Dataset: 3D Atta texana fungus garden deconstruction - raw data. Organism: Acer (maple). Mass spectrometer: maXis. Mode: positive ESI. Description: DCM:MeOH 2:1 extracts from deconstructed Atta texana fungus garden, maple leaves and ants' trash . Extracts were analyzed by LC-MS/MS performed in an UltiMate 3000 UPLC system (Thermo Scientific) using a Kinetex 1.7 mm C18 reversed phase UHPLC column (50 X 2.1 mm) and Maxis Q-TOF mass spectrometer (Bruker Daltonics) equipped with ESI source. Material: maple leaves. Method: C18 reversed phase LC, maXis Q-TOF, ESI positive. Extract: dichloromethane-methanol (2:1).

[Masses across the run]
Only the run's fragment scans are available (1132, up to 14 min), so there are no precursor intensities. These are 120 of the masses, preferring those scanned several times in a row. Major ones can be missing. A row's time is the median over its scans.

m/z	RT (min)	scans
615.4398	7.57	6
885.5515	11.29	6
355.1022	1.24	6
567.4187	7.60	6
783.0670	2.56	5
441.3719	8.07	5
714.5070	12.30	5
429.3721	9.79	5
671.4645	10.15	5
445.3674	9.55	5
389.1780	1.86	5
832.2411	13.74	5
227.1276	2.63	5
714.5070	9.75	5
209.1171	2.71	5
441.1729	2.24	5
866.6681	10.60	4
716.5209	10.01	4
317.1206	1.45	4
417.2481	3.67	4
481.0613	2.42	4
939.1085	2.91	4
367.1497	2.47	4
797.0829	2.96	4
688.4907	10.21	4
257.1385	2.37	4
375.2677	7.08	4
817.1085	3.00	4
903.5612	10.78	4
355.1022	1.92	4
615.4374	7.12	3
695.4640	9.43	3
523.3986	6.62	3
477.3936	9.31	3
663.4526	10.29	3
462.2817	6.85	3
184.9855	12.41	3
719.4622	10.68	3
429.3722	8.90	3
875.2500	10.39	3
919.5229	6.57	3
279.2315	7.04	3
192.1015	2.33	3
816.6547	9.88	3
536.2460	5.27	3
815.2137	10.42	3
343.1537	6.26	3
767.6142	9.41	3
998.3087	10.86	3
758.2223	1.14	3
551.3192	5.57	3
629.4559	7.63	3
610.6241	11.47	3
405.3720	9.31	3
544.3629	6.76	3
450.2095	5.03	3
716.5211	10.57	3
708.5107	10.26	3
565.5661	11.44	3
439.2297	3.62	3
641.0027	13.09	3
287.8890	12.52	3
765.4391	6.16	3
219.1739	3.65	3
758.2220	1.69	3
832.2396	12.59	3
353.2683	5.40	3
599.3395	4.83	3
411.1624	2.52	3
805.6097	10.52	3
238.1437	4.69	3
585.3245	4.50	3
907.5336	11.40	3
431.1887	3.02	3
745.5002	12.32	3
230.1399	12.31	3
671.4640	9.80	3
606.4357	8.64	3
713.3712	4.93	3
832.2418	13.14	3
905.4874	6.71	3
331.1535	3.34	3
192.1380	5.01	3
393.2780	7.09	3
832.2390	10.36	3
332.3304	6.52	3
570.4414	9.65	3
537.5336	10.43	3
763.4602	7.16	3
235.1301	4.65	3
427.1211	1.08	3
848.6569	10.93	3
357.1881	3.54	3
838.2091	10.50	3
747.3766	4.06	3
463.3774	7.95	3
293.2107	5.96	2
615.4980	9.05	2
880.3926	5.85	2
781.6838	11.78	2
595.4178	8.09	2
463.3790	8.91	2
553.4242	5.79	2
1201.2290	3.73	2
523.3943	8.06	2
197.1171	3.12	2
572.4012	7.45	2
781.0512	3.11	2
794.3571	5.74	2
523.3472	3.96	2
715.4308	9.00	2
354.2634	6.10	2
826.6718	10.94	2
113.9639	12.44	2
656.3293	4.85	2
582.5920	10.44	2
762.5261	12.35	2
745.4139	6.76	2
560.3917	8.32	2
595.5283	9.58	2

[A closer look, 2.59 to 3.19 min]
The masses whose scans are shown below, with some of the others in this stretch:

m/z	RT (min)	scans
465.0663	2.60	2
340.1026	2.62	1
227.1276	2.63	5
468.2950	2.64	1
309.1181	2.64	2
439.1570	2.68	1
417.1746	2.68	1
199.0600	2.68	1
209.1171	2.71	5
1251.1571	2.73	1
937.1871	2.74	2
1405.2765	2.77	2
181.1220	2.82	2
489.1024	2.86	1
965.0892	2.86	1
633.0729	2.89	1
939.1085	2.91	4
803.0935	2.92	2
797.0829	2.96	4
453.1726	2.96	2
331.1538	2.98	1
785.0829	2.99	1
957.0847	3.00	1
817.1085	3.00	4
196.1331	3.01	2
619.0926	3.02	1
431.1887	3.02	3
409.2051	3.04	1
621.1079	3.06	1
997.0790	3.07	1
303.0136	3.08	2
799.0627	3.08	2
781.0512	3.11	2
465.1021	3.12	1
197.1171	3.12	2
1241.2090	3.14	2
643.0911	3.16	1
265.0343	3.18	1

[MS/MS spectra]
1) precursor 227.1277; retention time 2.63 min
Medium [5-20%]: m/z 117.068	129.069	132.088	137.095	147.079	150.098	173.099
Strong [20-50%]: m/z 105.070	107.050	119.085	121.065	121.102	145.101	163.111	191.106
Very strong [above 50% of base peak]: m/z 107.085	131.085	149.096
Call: Formula C12H18O4, ion [M+H]+. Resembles 12-hydroxyjasmonic acid (O=C(O)CC1CCC(=O)C1CC=CCCO) but not peak for peak; possibly an isomer.
Assigned peaks:
  191.106: C12H15O2+ loss of 2 H2O
  149.096: C10H13O+ loss of C2H6O3
  145.101: C11H13+
  131.085: C10H11+
  129.069: C10H9+
  121.102: C9H13+
  121.065: C8H9O+
  119.085: C9H11+
  107.085: C8H11+
  107.050: C7H7O+
  105.070: C8H9+

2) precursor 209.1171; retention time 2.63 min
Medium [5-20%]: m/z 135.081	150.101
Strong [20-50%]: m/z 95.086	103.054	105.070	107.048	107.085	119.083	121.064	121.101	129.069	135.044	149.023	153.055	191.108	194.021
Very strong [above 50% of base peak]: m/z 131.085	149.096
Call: Elutes with scan 1, and the two masses fit one molecule, C12H18O4, as [M+H]+ there and [M+H-H2O]+ here. So this ion is probably C12H17O3+.
Chance of each structure:
  12-hydroxyjasmonic acid, O=C(O)CC1CCC(=O)C1CC=CCCO as [M+H-H2O]+: 10%
  2-[4-oxo-5-[(Z)-pent-2-enyl]cyclopent-2-en-1-yl]acetic acid, CCC=CCC1C(=O)C=CC1CC(=O)O as [M+H]+: 3%
  not listed: 87%
Assigned peaks:
  153.055: C8H9O3+ loss of C4H8
  149.096: C10H13O+ loss of C2H4O2
  135.081: C9H11O+ loss of C3H6O2
  135.044: C8H7O2+ loss of C4H10O
  131.085: C10H11+ loss of C2H6O3
  129.069: C10H9+
  121.101: C9H13+ loss of C3H4O3
  107.085: C8H11+
  105.070: C8H9+
  103.054: C8H7+
  95.086: C7H11+

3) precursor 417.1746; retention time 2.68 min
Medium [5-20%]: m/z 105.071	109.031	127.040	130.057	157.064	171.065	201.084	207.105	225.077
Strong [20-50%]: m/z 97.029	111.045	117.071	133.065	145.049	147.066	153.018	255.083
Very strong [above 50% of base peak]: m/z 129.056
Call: Best ion formula, uncertain: C19H29O10+. The call may need more than this one scan.

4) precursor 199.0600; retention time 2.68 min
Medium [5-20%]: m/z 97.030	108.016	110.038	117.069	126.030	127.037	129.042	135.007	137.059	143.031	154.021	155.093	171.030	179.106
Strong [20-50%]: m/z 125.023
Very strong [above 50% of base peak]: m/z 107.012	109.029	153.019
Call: Best ion formula, uncertain: C9H11O5+. The call may need more than this one scan.

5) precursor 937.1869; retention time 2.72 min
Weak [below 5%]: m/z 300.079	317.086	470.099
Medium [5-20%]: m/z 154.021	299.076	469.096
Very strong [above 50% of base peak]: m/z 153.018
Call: Ion formula C40H41O26+; adduct and structure open. (p = 0.98). Likely class: Benzene and substituted derivatives.
Assigned peaks:
  469.096: C20H21O13+
  299.076: C13H15O8+
  153.018: C7H5O4+

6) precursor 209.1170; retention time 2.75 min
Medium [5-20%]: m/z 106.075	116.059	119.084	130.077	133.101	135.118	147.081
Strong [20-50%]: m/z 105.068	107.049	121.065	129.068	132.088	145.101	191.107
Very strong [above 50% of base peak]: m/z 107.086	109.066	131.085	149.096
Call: Appears at about the same time as scan 1, and the two masses fit one molecule, C12H18O4, as [M+H]+ there and [M+H-H2O]+ here. So this ion is probably C12H17O3+.
Assigned peaks:
  191.107: C12H15O2+ loss of H2O
  149.096: C10H13O+ loss of C2H4O2
  147.081: C10H11O+ loss of C2H6O2
  145.101: C11H13+ loss of CH2O2 + H2O
  133.101: C10H13+ loss of C2H4O3
  131.085: C10H11+ loss of C2H6O3
  130.077: C10H10+•
  121.065: C8H9O+ loss of C4H8O2
  109.066: C7H9O+
  107.086: C8H11+
  107.049: C7H7O+

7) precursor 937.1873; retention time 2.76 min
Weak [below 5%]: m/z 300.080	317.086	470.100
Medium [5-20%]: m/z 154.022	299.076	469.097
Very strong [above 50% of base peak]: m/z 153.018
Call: Ion formula C40H41O26+; adduct and structure open. (p = 0.98). Likely class: Benzene and substituted derivatives.
Assigned peaks:
  469.097: C20H21O13+
  299.076: C13H15O8+
  153.018: C7H5O4+

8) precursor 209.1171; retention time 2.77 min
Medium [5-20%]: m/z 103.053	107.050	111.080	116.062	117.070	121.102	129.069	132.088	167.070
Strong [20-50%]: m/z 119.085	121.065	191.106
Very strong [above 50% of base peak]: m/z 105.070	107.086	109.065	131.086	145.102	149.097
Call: Elutes with scan 1, and the two masses fit one molecule, C12H18O4, as [M+H]+ there and [M+H-H2O]+ here. So this ion is probably C12H17O3+.
Assigned peaks:
  191.106: C12H15O2+ loss of H2O
  167.070: C9H11O3+ loss of C3H6
  149.097: C10H13O+ loss of C2H4O2
  145.102: C11H13+ loss of CH2O2 + H2O
  131.086: C10H11+ loss of C2H6O3
  129.069: C10H9+
  121.102: C9H13+ loss of C3H4O3
  121.065: C8H9O+ loss of C4H8O2
  119.085: C9H11+ loss of C3H6O3
  117.070: C9H9+ loss of C3H8O3
  116.062: C9H8+•
  111.080: C7H11O+ loss of C5H6O2
  109.065: C7H9O+
  107.086: C8H11+
  107.050: C7H7O+
  105.070: C8H9+
  103.053: C8H7+

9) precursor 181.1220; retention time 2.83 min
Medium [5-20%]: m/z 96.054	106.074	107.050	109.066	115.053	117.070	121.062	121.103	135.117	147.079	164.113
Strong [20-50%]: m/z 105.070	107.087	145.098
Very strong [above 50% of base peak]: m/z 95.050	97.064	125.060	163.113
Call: Likely formula C11H16O2 ([M+H]+, ion C11H17O2+). (p = 0.86).
Assigned peaks:
  135.117: C10H15+ loss of CH2O2
  125.060: C7H9O2+ loss of C4H8
  117.070: C9H9+
  107.050: C7H7O+ loss of C4H10O
  105.070: C8H9+ loss of C3H8O2
  97.064: C6H9O+ loss of C5H8O
  95.050: C6H7O+ loss of C5H10O

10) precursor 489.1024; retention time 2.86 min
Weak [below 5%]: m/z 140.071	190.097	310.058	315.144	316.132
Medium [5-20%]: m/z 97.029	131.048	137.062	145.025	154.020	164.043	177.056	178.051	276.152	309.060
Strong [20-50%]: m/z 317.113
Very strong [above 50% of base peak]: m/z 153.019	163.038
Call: Best ion formula, uncertain: C23H21O12+. (p = 0.86).
Chance of each structure for C23H22O13 [M+H-H2O]+:
  4-Galloylchlorogenic acid, O=C(C=Cc1ccc(O)c(O)c1)OC1CC(O)(C(=O)O)CC(O)C1OC(=O)c1cc(O)c(O)c(O)c1: 10%
  not listed: 90%
Assigned peaks:
  309.060: C14H13O8+
  163.038: C9H7O3+
  153.019: C7H5O4+
  97.029: C5H5O2+

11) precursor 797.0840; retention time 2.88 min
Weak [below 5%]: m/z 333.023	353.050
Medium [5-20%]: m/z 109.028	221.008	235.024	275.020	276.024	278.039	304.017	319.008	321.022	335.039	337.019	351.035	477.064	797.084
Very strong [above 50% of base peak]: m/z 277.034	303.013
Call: Ion formula C35H25O22+; adduct and structure open. (p = 0.96). Likely class: Tannins.
Assigned peaks:
  797.084: C35H25O22+ precursor
  477.064: C21H17O13+
  353.050: C15H13O10+
  351.035: C15H11O10+
  337.019: C14H9O10+
  335.039: C15H11O9+
  333.023: C15H9O9+
  277.034: C13H9O7+
  235.024: C11H7O6+
  109.028: C6H5O2+

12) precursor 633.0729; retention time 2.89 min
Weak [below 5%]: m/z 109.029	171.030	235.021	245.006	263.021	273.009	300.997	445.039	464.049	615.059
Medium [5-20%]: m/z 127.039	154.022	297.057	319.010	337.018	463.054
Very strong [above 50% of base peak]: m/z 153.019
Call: Ion formula C27H21O18+; adduct and structure open. (p = 0.99). Likely class: Tannins.
Assigned peaks:
  445.039: C20H13O12+
  337.018: C14H9O10+
  153.019: C7H5O4+
  127.039: C6H7O3+
  109.029: C6H5O2+

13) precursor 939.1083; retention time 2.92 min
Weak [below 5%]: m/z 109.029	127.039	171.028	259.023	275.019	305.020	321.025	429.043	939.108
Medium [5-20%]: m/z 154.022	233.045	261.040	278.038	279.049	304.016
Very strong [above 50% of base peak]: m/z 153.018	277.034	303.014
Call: Likely formula C41H30O26 ([M+H]+, ion C41H31O26+). (p = 0.96). Likely class: Tannins.
Chance of each structure for C41H30O26 [M+H]+:
  Tellimagrandin II, O=C(OC1OC2COC(=O)c3cc(O)c(O)c(O)c3-c3c(cc(O)c(O)c3O)C(=O)OC2C(OC(=O)c2cc(O)c(O)c(O)c2)C1OC(=O)c1cc(O)c(O)c(O)c1)c1cc(O)c(O)c(O)c1: 24%
  O=C(OCC1OC(OC(=O)c2cc(O)c(O)c(O)c2)C2OC(=O)c3cc(O)c(O)c(O)c3-c3c(cc(O)c(O)c3O)C(=O)OC2C1OC(=O)c1cc(O)c(O)c(O)c1)c1cc(O)c(O)c(O)c1: 3%
  not listed: 73%
Assigned peaks:
  939.108: C41H31O26+ precursor
  279.049: C13H11O7+
  277.034: C13H9O7+
  261.040: C13H9O6+
  233.045: C12H9O5+
  153.018: C7H5O4+

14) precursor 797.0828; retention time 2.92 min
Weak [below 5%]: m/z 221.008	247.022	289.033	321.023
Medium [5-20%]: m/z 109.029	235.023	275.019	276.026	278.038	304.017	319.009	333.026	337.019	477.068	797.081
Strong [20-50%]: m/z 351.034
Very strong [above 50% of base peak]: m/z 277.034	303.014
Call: Ion formula C35H25O22+; adduct and structure open. (p = 0.96). Likely class: Tannins.
Assigned peaks:
  797.081: C35H25O22+ precursor
  477.068: C21H17O13+
  351.034: C15H11O10+
  337.019: C14H9O10+
  333.026: C15H9O9+
  321.023: C14H9O9+
  277.034: C13H9O7+
  275.019: C13H7O7+
  235.023: C11H7O6+
  109.029: C6H5O2+

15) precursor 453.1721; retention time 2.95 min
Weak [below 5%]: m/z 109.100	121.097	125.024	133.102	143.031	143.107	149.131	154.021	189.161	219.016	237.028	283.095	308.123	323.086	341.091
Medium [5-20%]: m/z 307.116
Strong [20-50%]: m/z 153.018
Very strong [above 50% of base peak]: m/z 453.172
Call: Best ion formula, uncertain: C20H30NaO10+. (p = 0.79).
Assigned peaks:
  453.172: C20H30NaO10+ precursor
  307.116: C14H20NaO6+
  153.018: C7H5O4+
  143.107: C8H15O2+
  143.031: C4H8NaO4+
  133.102: C10H13+
  109.100: C8H13+

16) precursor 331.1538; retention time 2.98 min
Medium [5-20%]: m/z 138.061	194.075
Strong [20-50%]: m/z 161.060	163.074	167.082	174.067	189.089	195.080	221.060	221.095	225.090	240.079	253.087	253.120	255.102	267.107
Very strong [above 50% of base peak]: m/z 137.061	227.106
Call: Likely formula C19H22O5 ([M+H]+, ion C19H23O5+).

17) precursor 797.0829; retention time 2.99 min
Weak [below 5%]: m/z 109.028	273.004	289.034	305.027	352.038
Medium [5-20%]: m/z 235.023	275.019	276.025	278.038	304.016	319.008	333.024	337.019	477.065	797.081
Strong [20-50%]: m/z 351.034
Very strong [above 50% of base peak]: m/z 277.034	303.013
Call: Ion formula C35H25O22+; adduct and structure open. (p = 0.96). Likely class: Tannins.
Assigned peaks:
  797.081: C35H25O22+ precursor
  477.065: C21H17O13+
  351.034: C15H11O10+
  337.019: C14H9O10+
  333.024: C15H9O9+
  289.034: C14H9O7+
  277.034: C13H9O7+
  275.019: C13H7O7+
  235.023: C11H7O6+
  109.028: C6H5O2+

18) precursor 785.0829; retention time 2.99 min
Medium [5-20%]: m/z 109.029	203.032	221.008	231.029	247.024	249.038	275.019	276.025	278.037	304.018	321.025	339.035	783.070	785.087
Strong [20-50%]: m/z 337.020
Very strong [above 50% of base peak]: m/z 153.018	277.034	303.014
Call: Likely formula C34H24O22 ([M+H]+, ion C34H25O22+). (p = 0.75).
Assigned peaks:
  785.087: C34H25O22+ precursor
  339.035: C14H11O10+
  337.020: C14H9O10+
  321.025: C14H9O9+
  277.034: C13H9O7+
  275.019: C13H7O7+
  247.024: C12H7O6+
  231.029: C12H7O5+
  153.018: C7H5O4+
  109.029: C6H5O2+

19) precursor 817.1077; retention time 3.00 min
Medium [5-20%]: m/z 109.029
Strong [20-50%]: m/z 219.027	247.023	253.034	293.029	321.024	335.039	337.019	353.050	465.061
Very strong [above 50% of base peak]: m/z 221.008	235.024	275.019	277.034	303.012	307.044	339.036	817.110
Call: Likely formula C35H28O23 ([M+H]+, ion C35H29O23+). (p = 0.71).
Assigned peaks:
  817.110: C35H29O23+ precursor
  353.050: C15H13O10+
  339.036: C14H11O10+
  337.019: C14H9O10+
  335.039: C15H11O9+
  321.024: C14H9O9+
  307.044: C14H11O8+
  293.029: C13H9O8+
  277.034: C13H9O7+
  275.019: C13H7O7+
  253.034: C11H9O7+
  247.023: C12H7O6+
  235.024: C11H7O6+
  109.029: C6H5O2+

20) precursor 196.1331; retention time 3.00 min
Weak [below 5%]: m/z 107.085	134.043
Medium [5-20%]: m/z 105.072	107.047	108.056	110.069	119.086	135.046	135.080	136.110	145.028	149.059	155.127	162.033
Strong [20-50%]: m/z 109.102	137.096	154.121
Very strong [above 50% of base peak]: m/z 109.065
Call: Best ion formula, uncertain: C11H18NO2+. The call may need more than this one scan. (p = 0.54).
Assigned peaks:
  137.096: C9H13O+ loss of C2H5NO
  135.080: C9H11O+ loss of C2H7NO
  119.086: C9H11+ loss of C2H7NO2
  109.102: C8H13+ loss of C3H5NO2
  109.065: C7H9O+ loss of C4H9NO
  107.085: C8H11+ loss of C3H7NO2

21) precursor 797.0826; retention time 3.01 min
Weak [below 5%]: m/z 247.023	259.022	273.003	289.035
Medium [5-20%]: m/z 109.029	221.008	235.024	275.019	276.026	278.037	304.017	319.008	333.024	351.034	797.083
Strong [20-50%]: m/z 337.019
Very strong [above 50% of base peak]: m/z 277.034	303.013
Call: Ion formula C35H25O22+; adduct and structure open. (p = 0.96). Likely class: Tannins.
Assigned peaks:
  797.083: C35H25O22+ precursor
  351.034: C15H11O10+
  337.019: C14H9O10+
  333.024: C15H9O9+
  289.035: C14H9O7+
  277.034: C13H9O7+
  275.019: C13H7O7+
  259.022: C13H7O6+
  247.023: C12H7O6+
  235.024: C11H7O6+
  109.029: C6H5O2+

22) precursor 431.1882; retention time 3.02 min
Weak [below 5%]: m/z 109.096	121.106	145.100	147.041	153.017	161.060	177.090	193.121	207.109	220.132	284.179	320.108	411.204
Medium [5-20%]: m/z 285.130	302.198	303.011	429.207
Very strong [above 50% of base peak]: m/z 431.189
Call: Best ion formula, uncertain: C20H31O10+. A better scan would help confirm this.

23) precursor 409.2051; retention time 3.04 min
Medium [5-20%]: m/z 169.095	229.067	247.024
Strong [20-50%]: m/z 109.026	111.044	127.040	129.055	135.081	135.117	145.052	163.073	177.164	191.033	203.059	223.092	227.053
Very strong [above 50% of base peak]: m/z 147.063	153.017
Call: Fragments with one fitting formula: 135.117 C10H15+, 135.081 C9H11O+, 129.055 C6H9O3+, 127.040 C6H7O3+, 111.044 C6H7O2+. No confident formula. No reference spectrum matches.

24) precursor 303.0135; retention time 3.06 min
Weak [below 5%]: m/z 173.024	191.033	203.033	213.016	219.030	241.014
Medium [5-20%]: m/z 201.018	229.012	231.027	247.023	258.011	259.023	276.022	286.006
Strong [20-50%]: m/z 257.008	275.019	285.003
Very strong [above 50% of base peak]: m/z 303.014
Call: Level 2: Ellagic acid | C14H6O8 | [M+H]+ | O=c1oc2c(O)c(O)cc3c(=O)oc4c(O)c(O)cc1c4c23 Isomers are not excluded. Belongs to Tannins.
Assigned peaks:
  303.014: C14H7O8+ precursor
  275.019: C13H7O7+ loss of CO
  259.023: C13H7O6+ loss of CO2
  247.023: C12H7O6+ loss of C2O2
  203.033: C11H7O4+ loss of C3O4

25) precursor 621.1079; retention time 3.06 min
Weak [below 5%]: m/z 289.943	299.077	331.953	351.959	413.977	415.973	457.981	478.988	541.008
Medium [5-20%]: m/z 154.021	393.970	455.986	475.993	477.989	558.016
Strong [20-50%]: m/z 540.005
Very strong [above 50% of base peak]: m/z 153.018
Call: [M+H]+ of C27H24O17; a weak lead is O=C(OCC1OCC(OC(=O)c2cc(O)c(O)c(O)c2)C(O)C1O)c1cc(O)c(O)c(OC(=O)c2cc(O)c(O)c(O)c2)c1 or something close to it. (p = 0.50).
Assigned peaks:
  153.018: C7H5O4+

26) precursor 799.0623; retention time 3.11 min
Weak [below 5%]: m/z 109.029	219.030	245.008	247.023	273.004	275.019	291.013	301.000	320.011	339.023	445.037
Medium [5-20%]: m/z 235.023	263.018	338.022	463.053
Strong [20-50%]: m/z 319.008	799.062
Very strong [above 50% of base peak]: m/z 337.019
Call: Likely formula C34H22O23 ([M+H]+, ion C34H23O23+). (p = 0.86). Likely class: Tannins.
Assigned peaks:
  799.062: C34H23O23+ precursor
  463.053: C20H15O13+
  337.019: C14H9O10+
  275.019: C13H7O7+
  263.018: C12H7O7+
  235.023: C11H7O6+
  219.030: C11H7O5+
  109.029: C6H5O2+

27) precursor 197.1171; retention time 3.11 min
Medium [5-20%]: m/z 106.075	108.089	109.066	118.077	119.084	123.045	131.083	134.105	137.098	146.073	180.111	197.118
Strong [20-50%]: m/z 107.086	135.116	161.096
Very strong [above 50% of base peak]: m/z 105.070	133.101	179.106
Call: [M+H]+ of C11H16O3, probably Loliolide, CC1(C)CC(O)CC2(C)OC(=O)C=C12. (p = 0.85).
Chance of each structure for C11H16O3 [M+H]+:
  Loliolide, CC1(C)CC(O)CC2(C)OC(=O)C=C12: 85%
  not listed: 15%
Assigned peaks:
  197.118: C11H17O3+ precursor
  179.106: C11H15O2+ loss of H2O
  161.096: C11H13O+ loss of 2 H2O
  133.101: C10H13+ loss of CH2O2 + H2O
  123.045: C7H7O2+ loss of C4H10O
  107.086: C8H11+ loss of C3H6O3
  105.070: C8H9+ loss of C3H8O3

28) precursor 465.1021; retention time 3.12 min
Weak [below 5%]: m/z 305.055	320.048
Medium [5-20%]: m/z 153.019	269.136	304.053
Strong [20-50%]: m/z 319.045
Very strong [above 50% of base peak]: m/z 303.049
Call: Ion formula C21H21O12+; adduct and structure open. (p = 1.00). Likely class: Flavonoids.
Assigned peaks:
  319.045: C15H11O8+
  303.049: C15H11O7+
  153.019: C7H5O4+

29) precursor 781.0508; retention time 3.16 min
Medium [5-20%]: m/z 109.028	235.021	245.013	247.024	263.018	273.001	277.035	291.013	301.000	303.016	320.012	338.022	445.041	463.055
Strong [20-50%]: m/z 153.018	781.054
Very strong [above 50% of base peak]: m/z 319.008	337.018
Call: Likely formula C34H20O22 ([M+H]+, ion C34H21O22+). (p = 0.79). Likely class: Tannins.
Assigned peaks:
  781.054: C34H21O22+ precursor
  445.041: C20H13O12+
  337.018: C14H9O10+
  291.013: C13H7O8+
  277.035: C13H9O7+
  263.018: C12H7O7+
  247.024: C12H7O6+
  153.018: C7H5O4+
  109.028: C6H5O2+

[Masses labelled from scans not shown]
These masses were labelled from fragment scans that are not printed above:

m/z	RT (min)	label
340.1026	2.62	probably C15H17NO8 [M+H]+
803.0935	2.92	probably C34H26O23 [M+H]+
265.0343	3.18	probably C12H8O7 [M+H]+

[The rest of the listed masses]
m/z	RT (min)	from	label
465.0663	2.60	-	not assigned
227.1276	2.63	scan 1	tentatively 12-hydroxyjasmonic acid or an isomer, C12H18O4 [M+H]+
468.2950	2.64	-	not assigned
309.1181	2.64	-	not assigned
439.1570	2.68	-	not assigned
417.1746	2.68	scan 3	tentatively C19H29O10+
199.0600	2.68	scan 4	tentatively C9H11O5+
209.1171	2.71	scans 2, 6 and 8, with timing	probably [M+H-H2O]+ of the molecule that gives 227.1276 (tentatively 12-hydroxyjasmonic acid or an isomer)
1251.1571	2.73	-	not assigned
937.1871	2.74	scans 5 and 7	C40H41O26+
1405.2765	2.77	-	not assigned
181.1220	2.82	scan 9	probably C11H16O2 [M+H]+
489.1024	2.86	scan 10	tentatively C23H21O12+
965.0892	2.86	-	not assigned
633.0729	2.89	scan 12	C27H21O18+
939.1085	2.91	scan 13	probably C41H30O26 [M+H]+
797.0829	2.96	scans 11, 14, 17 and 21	C35H25O22+
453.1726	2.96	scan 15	tentatively C20H30NaO10+
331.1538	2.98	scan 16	probably C19H22O5 [M+H]+
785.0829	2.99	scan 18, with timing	probably [M+H-H2O]+ of the molecule that gives 803.0935 (C34H26O23)
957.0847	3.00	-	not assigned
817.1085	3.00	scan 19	probably C35H28O23 [M+H]+
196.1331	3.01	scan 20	tentatively C11H18NO2+
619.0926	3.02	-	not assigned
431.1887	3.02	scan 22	tentatively C20H31O10+
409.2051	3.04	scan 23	not assigned
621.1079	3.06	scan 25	tentatively O=C(OCC1OCC(OC(=O)c2cc(O)c(O)c(O)c2)C(O)C1O)c1cc(O)c(O)c(OC(=O)c2cc(O)c(O)c(O)c2)c1 or an isomer, C27H24O17 [M+H]+
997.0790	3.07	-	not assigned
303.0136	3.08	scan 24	putatively Ellagic acid, C14H6O8 [M+H]+
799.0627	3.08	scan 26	probably C34H22O23 [M+H]+
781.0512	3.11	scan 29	probably C34H20O22 [M+H]+
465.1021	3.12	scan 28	C21H21O12+
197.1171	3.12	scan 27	likely Loliolide, C11H16O3 [M+H]+
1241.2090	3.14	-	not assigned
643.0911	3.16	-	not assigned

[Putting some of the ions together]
- At 2.63 min, 2 masses probably come from one molecule, tentatively 12-hydroxyjasmonic acid or an isomer (C12H18O4): 227.1276 [M+H]+ and 209.1171 [M+H-H2O]+.
- At 2.92 min, 2 masses probably come from one molecule, C34H26O23: 803.0935 [M+H]+ and 785.0829 [M+H-H2O]+.